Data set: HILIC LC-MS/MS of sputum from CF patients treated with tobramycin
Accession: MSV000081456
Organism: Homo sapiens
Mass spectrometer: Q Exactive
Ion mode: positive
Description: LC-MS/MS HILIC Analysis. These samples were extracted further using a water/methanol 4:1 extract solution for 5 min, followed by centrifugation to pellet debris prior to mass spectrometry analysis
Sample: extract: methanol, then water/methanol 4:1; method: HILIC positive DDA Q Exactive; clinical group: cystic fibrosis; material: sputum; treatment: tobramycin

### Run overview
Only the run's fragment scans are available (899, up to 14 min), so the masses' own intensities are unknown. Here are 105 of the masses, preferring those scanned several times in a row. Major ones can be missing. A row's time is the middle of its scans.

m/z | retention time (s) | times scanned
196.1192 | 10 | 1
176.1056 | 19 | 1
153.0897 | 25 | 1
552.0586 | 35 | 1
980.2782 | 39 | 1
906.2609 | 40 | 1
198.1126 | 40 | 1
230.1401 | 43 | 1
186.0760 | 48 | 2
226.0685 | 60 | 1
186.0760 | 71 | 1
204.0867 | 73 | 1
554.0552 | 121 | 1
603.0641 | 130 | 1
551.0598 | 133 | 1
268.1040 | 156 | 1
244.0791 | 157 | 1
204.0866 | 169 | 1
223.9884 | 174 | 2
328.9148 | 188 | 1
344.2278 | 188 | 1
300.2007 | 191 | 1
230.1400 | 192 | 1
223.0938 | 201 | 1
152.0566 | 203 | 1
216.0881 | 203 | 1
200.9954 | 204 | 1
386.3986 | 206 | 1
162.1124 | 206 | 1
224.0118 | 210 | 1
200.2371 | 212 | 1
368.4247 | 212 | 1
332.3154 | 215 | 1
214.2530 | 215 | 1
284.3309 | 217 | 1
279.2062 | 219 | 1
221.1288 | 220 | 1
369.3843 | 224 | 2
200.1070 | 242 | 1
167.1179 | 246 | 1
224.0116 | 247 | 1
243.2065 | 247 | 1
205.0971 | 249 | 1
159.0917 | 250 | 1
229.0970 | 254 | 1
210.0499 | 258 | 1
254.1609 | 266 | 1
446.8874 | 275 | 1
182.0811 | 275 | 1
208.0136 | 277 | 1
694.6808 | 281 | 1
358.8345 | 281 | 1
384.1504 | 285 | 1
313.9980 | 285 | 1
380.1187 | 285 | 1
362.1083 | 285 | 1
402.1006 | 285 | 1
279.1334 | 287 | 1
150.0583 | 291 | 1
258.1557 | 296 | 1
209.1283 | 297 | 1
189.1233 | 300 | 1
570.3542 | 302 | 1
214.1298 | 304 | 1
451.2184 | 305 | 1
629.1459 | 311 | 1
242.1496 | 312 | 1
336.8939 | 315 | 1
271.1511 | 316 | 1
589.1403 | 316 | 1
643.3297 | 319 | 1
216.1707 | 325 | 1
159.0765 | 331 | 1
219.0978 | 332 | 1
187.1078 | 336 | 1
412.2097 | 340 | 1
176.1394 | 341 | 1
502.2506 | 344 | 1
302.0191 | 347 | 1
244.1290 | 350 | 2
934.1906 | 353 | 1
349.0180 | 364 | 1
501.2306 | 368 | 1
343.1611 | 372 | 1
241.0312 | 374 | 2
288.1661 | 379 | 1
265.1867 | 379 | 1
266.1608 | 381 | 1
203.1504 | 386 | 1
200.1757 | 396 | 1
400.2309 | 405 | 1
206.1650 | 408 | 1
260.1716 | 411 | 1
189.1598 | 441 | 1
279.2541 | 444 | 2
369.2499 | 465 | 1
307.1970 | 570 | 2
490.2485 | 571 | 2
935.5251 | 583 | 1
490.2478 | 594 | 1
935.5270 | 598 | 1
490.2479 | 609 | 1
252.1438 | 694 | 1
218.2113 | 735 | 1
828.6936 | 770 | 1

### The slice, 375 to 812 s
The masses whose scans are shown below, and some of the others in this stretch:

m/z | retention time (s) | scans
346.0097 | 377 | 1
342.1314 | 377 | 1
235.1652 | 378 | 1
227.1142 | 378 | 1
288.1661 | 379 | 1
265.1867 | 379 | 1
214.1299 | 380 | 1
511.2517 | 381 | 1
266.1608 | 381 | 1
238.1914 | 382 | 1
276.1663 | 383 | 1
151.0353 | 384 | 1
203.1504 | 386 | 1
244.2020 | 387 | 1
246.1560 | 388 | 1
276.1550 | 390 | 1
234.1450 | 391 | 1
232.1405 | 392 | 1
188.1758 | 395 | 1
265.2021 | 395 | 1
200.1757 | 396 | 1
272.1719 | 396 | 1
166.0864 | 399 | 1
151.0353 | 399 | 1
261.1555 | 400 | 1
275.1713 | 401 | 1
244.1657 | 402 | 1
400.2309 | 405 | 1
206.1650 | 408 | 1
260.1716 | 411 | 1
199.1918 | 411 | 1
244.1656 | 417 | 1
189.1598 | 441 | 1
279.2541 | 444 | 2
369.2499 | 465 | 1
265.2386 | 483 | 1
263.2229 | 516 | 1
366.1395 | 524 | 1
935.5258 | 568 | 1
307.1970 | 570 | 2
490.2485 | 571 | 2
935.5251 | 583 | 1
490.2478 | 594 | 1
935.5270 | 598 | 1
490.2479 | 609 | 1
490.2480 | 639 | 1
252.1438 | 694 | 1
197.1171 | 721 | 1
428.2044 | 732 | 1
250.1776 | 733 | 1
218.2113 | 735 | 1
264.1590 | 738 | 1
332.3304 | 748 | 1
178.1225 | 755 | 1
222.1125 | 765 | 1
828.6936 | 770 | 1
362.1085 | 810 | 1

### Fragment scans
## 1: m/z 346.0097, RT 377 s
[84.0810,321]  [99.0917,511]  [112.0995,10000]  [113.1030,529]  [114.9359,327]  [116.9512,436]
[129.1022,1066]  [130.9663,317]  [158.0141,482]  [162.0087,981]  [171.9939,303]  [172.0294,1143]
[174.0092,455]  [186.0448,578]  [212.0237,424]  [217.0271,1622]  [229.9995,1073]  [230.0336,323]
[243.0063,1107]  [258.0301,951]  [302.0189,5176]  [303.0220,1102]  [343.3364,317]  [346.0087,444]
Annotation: Mass differences fit CO2 to 302.0189. Low-mass fragments fit 129.1022 C6H13N2O+, 99.0917 C5H11N2+. No confident formula. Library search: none.

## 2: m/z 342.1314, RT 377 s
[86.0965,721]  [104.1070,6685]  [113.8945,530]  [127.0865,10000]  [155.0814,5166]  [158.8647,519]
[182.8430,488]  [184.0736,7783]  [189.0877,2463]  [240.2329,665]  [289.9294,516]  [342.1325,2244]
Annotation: Low-mass fragments fit 155.0814 C7H11N2O2+, 127.0865 C6H11N2O+, 104.1070 C5H14NO+, 86.0965 C5H12N+. No confident formula. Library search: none.

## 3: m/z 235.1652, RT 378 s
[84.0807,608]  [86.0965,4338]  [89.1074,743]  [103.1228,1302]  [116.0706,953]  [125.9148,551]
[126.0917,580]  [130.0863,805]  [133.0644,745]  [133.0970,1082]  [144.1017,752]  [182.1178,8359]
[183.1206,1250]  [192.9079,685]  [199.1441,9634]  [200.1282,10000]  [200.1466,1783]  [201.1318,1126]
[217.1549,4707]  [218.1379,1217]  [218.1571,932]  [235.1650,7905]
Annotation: Ion C10H23N2O4+, likely [M+H]+ of C10H22N2O4; structure open.
Peak formulas, by exact mass:
235.1650 C10H23N2O4+ precursor
218.1379 C10H20NO4+ (loss of NH3)
217.1549 C10H21N2O3+ (loss of H2O)
200.1282 C10H18NO3+ (loss of H2O + NH3)
199.1441 C10H19N2O2+ (loss of 2 H2O)
182.1178 C10H16NO2+ (loss of 2 H2O + NH3)
144.1017 C7H14NO2+ (loss of C3H9NO2)
133.0970 C5H13N2O2+
130.0863 C6H12NO2+
126.0917 C7H12NO+
116.0706 C5H10NO2+
103.1228 C5H15N2+
89.1074 C4H13N2+
86.0965 C5H12N+
84.0807 C5H10N+

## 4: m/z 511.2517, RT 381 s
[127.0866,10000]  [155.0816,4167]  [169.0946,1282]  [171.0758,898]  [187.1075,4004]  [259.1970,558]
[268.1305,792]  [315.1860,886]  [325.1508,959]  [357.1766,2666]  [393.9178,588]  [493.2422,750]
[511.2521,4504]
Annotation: Ion C22H35N6O8+, likely [M+H]+ of C22H34N6O8; structure open.
Peak formulas, by exact mass:
511.2521 C22H35N6O8+ precursor
493.2422 C22H33N6O7+ (loss of H2O)
357.1766 C15H25N4O6+
325.1508 C14H21N4O5+
187.1075 C8H15N2O3+
171.0758 C7H11N2O3+
155.0816 C7H11N2O2+
127.0866 C6H11N2O+
Ranked candidates for C22H34N6O8 [M+H]+:
CC(NC(=O)C1CCCN1C(=O)CNC(=O)C1CC(O)CN1C(=O)C1CCCN1C(=O)CN)C(=O)O, p=44%
not listed, p=56%

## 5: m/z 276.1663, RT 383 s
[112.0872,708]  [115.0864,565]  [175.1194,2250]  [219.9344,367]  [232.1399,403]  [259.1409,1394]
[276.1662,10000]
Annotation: Ion C10H22N5O4+, likely [M+H]+ of C10H21N5O4; structure open. Likely class: Carboxylic acids and derivatives.
Peak formulas, by exact mass:
276.1662 C10H22N5O4+ precursor
259.1409 C10H19N4O4+ (loss of NH3)
232.1399 C8H18N5O3+ (loss of C2H4O)
175.1194 C6H15N4O2+
115.0864 C5H11N2O+
112.0872 C5H10N3+
Ranked candidates for C10H21N5O4 [M+H]+:
CC(O)C(N)C(=O)NC(CCCN=C(N)N)C(=O)O, p=27%
Arginylthreonine, CC(O)C(NC(=O)C(N)CCCNC(=N)N)C(=O)O, p=7%
not listed, p=66%

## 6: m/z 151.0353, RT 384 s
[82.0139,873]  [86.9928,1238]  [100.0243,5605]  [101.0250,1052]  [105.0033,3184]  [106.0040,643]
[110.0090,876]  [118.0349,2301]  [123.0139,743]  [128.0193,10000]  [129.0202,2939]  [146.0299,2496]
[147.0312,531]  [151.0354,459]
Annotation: Likely magnesium adduct ion: MgC5H7N2O2+.

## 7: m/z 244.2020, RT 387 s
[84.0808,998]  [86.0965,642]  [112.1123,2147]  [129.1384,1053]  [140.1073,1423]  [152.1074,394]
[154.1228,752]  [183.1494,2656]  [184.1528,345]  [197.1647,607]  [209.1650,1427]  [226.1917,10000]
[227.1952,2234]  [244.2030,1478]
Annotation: Ion C12H26N3O2+, likely [M+H]+ of C12H25N3O2; structure open.
Peak formulas, by exact mass:
244.2030 C12H26N3O2+ precursor
226.1917 C12H24N3O+ (loss of H2O)
209.1650 C12H21N2O+ (loss of H2O + NH3)
197.1647 C11H21N2O+ (loss of CH5NO)
183.1494 C10H19N2O+ (loss of C2H7NO)
154.1228 C9H16NO+ (loss of C3H10N2O)
140.1073 C8H14NO+
129.1384 C7H17N2+
112.1123 C7H14N+
86.0965 C5H12N+
84.0808 C5H10N+
Ranked candidates for C12H25N3O2 [M+H]+:
CC(=O)CCC(=O)NCCCCNCCCN (in silico), p=16%
not listed, p=84%

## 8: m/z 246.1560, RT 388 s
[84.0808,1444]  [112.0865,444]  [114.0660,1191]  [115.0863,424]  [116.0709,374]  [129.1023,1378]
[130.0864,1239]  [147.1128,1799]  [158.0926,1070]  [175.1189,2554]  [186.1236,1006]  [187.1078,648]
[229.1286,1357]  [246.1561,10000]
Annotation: Ion C9H20N5O3+, likely [M+H]+ of C9H19N5O3; structure open. Likely class: Carboxylic acids and derivatives.
Peak formulas, by exact mass:
246.1561 C9H20N5O3+ precursor
229.1286 C9H17N4O3+ (loss of NH3)
187.1078 C8H15N2O3+ (loss of CH5N3)
186.1236 C8H16N3O2+ (loss of CH4N2O)
175.1189 C6H15N4O2+ (loss of C3H5NO)
158.0926 C6H12N3O2+ (loss of C3H8N2O)
147.1128 C6H15N2O2+ (loss of C3H5N3O)
130.0864 C6H12NO2+
129.1023 C6H13N2O+
115.0863 C5H11N2O+
114.0660 C4H8N3O+
112.0865 C5H10N3+
84.0808 C5H10N+
Ranked candidates for C9H19N5O3 [M+H]+:
alanylarginine, CC(N)C(=O)NC(CCCN=C(N)N)C(=O)O, p=22%
Arginylalanine, CC(NC(=O)C(N)CCCNC(=N)N)C(=O)O, p=13%
not listed, p=65%

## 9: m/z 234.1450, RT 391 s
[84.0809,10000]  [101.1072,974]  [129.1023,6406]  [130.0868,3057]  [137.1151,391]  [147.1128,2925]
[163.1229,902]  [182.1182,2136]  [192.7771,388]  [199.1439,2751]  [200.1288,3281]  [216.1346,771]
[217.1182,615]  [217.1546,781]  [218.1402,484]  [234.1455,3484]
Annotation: [M+H]+ of C9H19N3O4; probably Seryl-lysine, NCCCCC(NC(=O)C(N)CO)C(=O)O or a near isomer. Likely class: Carboxylic acids and derivatives.
Peak formulas, by exact mass:
234.1455 C9H20N3O4+ precursor
217.1182 C9H17N2O4+ (loss of NH3)
216.1346 C9H18N3O3+ (loss of H2O)
147.1128 C6H15N2O2+ (loss of C3H5NO2)
130.0868 C6H12NO2+
129.1023 C6H13N2O+
101.1072 C5H13N2+
84.0809 C5H10N+

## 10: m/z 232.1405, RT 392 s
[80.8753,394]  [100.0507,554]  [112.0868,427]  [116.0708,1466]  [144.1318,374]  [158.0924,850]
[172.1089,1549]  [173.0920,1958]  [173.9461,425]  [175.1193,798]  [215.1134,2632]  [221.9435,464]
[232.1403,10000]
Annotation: Ion C8H18N5O3+, likely [M+H]+ of C8H17N5O3; structure open. Likely class: Carboxylic acids and derivatives.
Peak formulas, by exact mass:
232.1403 C8H18N5O3+ precursor
215.1134 C8H15N4O3+ (loss of NH3)
175.1193 C6H15N4O2+ (loss of C2H3NO)
173.0920 C7H13N2O3+ (loss of CH5N3)
172.1089 C7H14N3O2+ (loss of CH4N2O)
158.0924 C6H12N3O2+ (loss of C2H6N2O)
116.0708 C5H10NO2+
112.0868 C5H10N3+
100.0507 C3H6N3O+
Ranked candidates for C8H17N5O3 [M+H]+:
Gly-Arg, N=C(N)NCCCC(NC(=O)CN)C(=O)O, p=44%
Arginylglycine, N=C(N)NCCCC(N)C(=O)NCC(=O)O, p=5%
not listed, p=51%

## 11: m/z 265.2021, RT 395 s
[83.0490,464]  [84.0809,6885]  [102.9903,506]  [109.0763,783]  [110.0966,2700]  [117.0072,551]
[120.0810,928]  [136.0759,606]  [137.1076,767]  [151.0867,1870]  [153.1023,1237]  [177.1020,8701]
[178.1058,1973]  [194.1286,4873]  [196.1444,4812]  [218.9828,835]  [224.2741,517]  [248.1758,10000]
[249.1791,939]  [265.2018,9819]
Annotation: Tentative composition C14H25N4O+.
Peak formulas, by exact mass:
265.2018 C14H25N4O+ precursor
248.1758 C14H22N3O+ (loss of NH3)
196.1444 C10H18N3O+ (loss of C4H7N)
194.1286 C10H16N3O+ (loss of C4H9N)
177.1020 C10H13N2O+ (loss of C4H12N2)
153.1023 C8H13N2O+
151.0867 C8H11N2O+
137.1076 C8H13N2+
136.0759 C8H10NO+
120.0810 C8H10N+
110.0966 C7H12N+
109.0763 C6H9N2+
84.0809 C5H10N+
83.0490 C5H7O+

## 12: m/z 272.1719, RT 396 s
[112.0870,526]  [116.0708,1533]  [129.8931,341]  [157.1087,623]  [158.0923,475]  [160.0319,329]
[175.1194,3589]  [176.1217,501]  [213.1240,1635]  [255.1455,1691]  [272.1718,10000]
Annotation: Ion C11H22N5O3+, likely [M+H]+ of C11H21N5O3; structure open. Likely class: Carboxylic acids and derivatives.
Peak formulas, by exact mass:
272.1718 C11H22N5O3+ precursor
255.1455 C11H19N4O3+ (loss of NH3)
213.1240 C10H17N2O3+ (loss of CH5N3)
175.1194 C6H15N4O2+ (loss of C5H7NO)
158.0923 C6H12N3O2+
157.1087 C6H13N4O+
116.0708 C5H10NO2+
112.0870 C5H10N3+
Ranked candidates for C11H21N5O3 [M+H]+:
NC(N)=NCCCC(N)C(=O)N1CCCC1C(=O)O, p=45%
not listed, p=55%

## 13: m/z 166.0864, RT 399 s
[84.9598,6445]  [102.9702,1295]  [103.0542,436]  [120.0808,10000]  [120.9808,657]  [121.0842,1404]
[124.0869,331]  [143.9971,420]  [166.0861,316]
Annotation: Likely Phenylalanine, NC(Cc1ccccc1)C(=O)O (C9H11NO2, [M+H]+). Likely class: Carboxylic acids and derivatives. This scan alone may not settle the call.
Peak formulas, by exact mass:
166.0861 C9H12NO2+ precursor
120.0808 C8H10N+ phenylalanine immonium
103.0542 C8H7+ (loss of CH5NO2)
Ranked candidates for C9H11NO2 [M+H]+:
Phenylalanine, NC(Cc1ccccc1)C(=O)O, p=83%
not listed, p=17%

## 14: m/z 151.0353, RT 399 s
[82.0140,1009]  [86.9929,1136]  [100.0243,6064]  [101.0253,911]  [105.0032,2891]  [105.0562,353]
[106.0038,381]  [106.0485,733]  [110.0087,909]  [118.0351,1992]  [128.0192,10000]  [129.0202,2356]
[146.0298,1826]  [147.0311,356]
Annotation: Likely magnesium adduct ion: MgC5H7N2O2+.

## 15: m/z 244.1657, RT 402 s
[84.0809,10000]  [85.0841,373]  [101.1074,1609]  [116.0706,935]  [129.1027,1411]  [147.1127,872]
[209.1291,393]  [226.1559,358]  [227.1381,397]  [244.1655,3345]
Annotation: The ion is C11H22N3O3+. Likely class: Carboxylic acids and derivatives.
Peak formulas, by exact mass:
244.1655 C11H22N3O3+ precursor
147.1127 C6H15N2O2+ (loss of C5H7NO)
129.1027 C6H13N2O+
116.0706 C5H10NO2+
101.1074 C5H13N2+
84.0809 C5H10N+

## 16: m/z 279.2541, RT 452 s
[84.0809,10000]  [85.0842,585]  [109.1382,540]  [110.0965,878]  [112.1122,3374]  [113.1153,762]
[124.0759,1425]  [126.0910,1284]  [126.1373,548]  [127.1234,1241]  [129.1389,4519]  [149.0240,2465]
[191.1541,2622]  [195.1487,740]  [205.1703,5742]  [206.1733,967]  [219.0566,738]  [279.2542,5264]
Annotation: Tentative formulas, best first: C16H31N4+ 0.58. Top candidate: [M+H]+ of C16H30N4. If C16H31N4+: assigned product ions: 205.1703 C13H21N2+, 191.1541 C12H19N2+, 129.1389 C7H17N2+, 127.1234 C7H15N2+, 112.1122 C7H14N+, 110.0965 C7H12N+, 84.0809 C5H10N+. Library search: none.

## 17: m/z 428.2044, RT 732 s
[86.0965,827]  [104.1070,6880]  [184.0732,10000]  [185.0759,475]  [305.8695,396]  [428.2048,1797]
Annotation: Likely the lipid LPC 9:1;O2 (C17H34NO9P, [M+H]+).
Peak formulas, by exact mass:
428.2048 C17H35NO9P+ precursor
184.0732 C5H15NO4P+
104.1070 C5H14NO+
86.0965 C5H12N+

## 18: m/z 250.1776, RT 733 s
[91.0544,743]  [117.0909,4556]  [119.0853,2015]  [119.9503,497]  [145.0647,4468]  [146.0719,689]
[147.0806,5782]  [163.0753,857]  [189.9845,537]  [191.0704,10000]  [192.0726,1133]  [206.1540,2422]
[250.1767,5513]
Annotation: The ion is C13H25NNaO2+. Another ion of the same compound would help confirm this.

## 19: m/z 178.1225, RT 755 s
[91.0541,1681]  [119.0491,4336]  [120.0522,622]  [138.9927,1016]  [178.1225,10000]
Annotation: The ion is C11H16NO+.
Peak formulas, by exact mass:
178.1225 C11H16NO+ precursor
119.0491 C8H7O+ (loss of C3H9N)
91.0541 C7H7+ (loss of C4H9NO)

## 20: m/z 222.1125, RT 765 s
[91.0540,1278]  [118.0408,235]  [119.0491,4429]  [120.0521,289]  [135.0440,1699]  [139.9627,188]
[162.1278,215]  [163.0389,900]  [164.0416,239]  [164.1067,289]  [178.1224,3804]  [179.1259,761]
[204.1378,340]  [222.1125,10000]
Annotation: The ion is C12H16NO3+.
Peak formulas, by exact mass:
222.1125 C12H16NO3+ precursor
178.1224 C11H16NO+ (loss of CO2)
164.1067 C10H14NO+ (loss of C2H2O2)
163.0389 C9H7O3+ (loss of C3H9N)
135.0440 C8H7O2+ (loss of C4H9NO)
119.0491 C8H7O+
91.0540 C7H7+

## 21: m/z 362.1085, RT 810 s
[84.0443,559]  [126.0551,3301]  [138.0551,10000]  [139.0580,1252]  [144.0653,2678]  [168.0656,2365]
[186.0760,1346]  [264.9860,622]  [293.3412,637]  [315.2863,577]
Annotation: Tentatively CC(=O)NC1C(O)OC(CO)C(O)C1OC1OC(C(=O)O)=CC(O)C1O (C14H21NO11, [M+H-H2O]+).
Peak formulas, by exact mass:
186.0760 C8H12NO4+
168.0656 C8H10NO3+
144.0653 C6H10NO3+
138.0551 C7H8NO2+
126.0551 C6H8NO2+
84.0443 C4H6NO+
Ranked candidates for C14H21NO11 [M+H-H2O]+:
CC(=O)NC1C(O)OC(CO)C(O)C1OC1OC(C(=O)O)=CC(O)C1O, p=60%
CC(=O)NC1C(O)OC(CO)C(OC2OC(C(=O)O)=CC(O)C2O)C1O, p=9%
CC(=O)NC(C=O)C(OC1OC(C(=O)O)=CC(O)C1O)C(O)C(O)CO, p=7%
CC(=O)NC1C(OCC(O)C2OC(=O)C(O)=C2O)OC(CO)C(O)C1O, p=6%
not listed, p=18%

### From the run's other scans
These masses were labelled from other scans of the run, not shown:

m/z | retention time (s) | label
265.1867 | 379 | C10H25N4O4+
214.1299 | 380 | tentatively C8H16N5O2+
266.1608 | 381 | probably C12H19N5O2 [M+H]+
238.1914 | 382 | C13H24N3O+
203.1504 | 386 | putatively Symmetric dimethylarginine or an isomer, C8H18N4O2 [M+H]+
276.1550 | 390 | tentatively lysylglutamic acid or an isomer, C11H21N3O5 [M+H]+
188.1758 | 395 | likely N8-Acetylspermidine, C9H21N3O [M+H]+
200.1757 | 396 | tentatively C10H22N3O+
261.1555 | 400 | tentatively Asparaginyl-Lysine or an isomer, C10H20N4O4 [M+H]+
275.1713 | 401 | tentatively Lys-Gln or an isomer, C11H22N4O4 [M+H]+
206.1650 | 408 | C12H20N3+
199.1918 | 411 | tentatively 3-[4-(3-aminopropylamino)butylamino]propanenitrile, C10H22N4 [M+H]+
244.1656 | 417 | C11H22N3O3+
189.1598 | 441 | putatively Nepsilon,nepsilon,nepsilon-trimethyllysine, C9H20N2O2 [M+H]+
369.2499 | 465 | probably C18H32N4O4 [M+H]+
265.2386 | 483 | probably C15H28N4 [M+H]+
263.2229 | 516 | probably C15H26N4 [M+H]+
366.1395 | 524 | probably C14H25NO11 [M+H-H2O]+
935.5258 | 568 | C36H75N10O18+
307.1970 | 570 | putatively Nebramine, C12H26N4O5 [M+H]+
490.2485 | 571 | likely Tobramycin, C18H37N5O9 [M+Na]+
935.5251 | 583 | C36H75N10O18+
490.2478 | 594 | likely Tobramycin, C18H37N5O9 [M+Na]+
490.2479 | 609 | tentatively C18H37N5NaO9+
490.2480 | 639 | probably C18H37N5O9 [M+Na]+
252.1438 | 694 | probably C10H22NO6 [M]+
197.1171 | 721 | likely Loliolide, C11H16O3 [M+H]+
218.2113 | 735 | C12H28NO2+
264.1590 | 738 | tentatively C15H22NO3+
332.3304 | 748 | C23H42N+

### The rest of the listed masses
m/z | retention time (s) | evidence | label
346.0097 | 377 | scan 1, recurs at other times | unknown (perhaps background, or a peak's tail)
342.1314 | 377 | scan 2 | unknown
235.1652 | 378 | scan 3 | probably C10H22N2O4 [M+H]+
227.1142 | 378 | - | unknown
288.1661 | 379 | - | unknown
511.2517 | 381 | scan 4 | probably C22H34N6O8 [M+H]+
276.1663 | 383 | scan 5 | probably C10H21N5O4 [M+H]+
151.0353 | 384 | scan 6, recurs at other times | probably a magnesium adduct ion (perhaps background, or a peak's tail)
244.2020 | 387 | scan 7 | probably C12H25N3O2 [M+H]+
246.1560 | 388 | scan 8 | probably C9H19N5O3 [M+H]+
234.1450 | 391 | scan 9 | likely Seryl-lysine or an isomer, C9H19N3O4 [M+H]+
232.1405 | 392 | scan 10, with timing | probably C8H17N5O3 [M+H]+, though it may just be [M+2Na-H]+ of the molecule that gives 188.1758 (likely N8-Acetylspermidine)
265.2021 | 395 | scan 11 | tentatively C14H25N4O+
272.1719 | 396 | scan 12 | probably C11H21N5O3 [M+H]+
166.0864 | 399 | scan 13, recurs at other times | likely Phenylalanine, C9H11NO2 [M+H]+ (perhaps background, or a peak's tail)
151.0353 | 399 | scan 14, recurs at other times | probably a magnesium adduct ion (perhaps background, or a peak's tail)
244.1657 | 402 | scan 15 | C11H22N3O3+
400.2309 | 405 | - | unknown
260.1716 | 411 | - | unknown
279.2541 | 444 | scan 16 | unknown
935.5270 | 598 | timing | probably [2M+H]+ of the molecule that gives 490.2478 (likely Tobramycin)
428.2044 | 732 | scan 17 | likely LPC 9:1;O2, C17H34NO9P [M+H]+
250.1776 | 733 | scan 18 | probably C13H25NNaO2+
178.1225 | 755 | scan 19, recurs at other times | C11H16NO+ (perhaps background, or a peak's tail)
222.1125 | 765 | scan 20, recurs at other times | C12H16NO3+ (perhaps background, or a peak's tail)
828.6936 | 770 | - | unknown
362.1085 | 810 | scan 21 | tentatively CC(=O)NC1C(O)OC(CO)C(O)C1OC1OC(C(=O)O)=CC(O)C1O, C14H21NO11 [M+H-H2O]+

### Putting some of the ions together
- At 594 s, 2 masses probably come from one molecule, likely Tobramycin (C18H37N5O9): 490.2478 [M+Na]+ and 935.5270 [2M+H]+.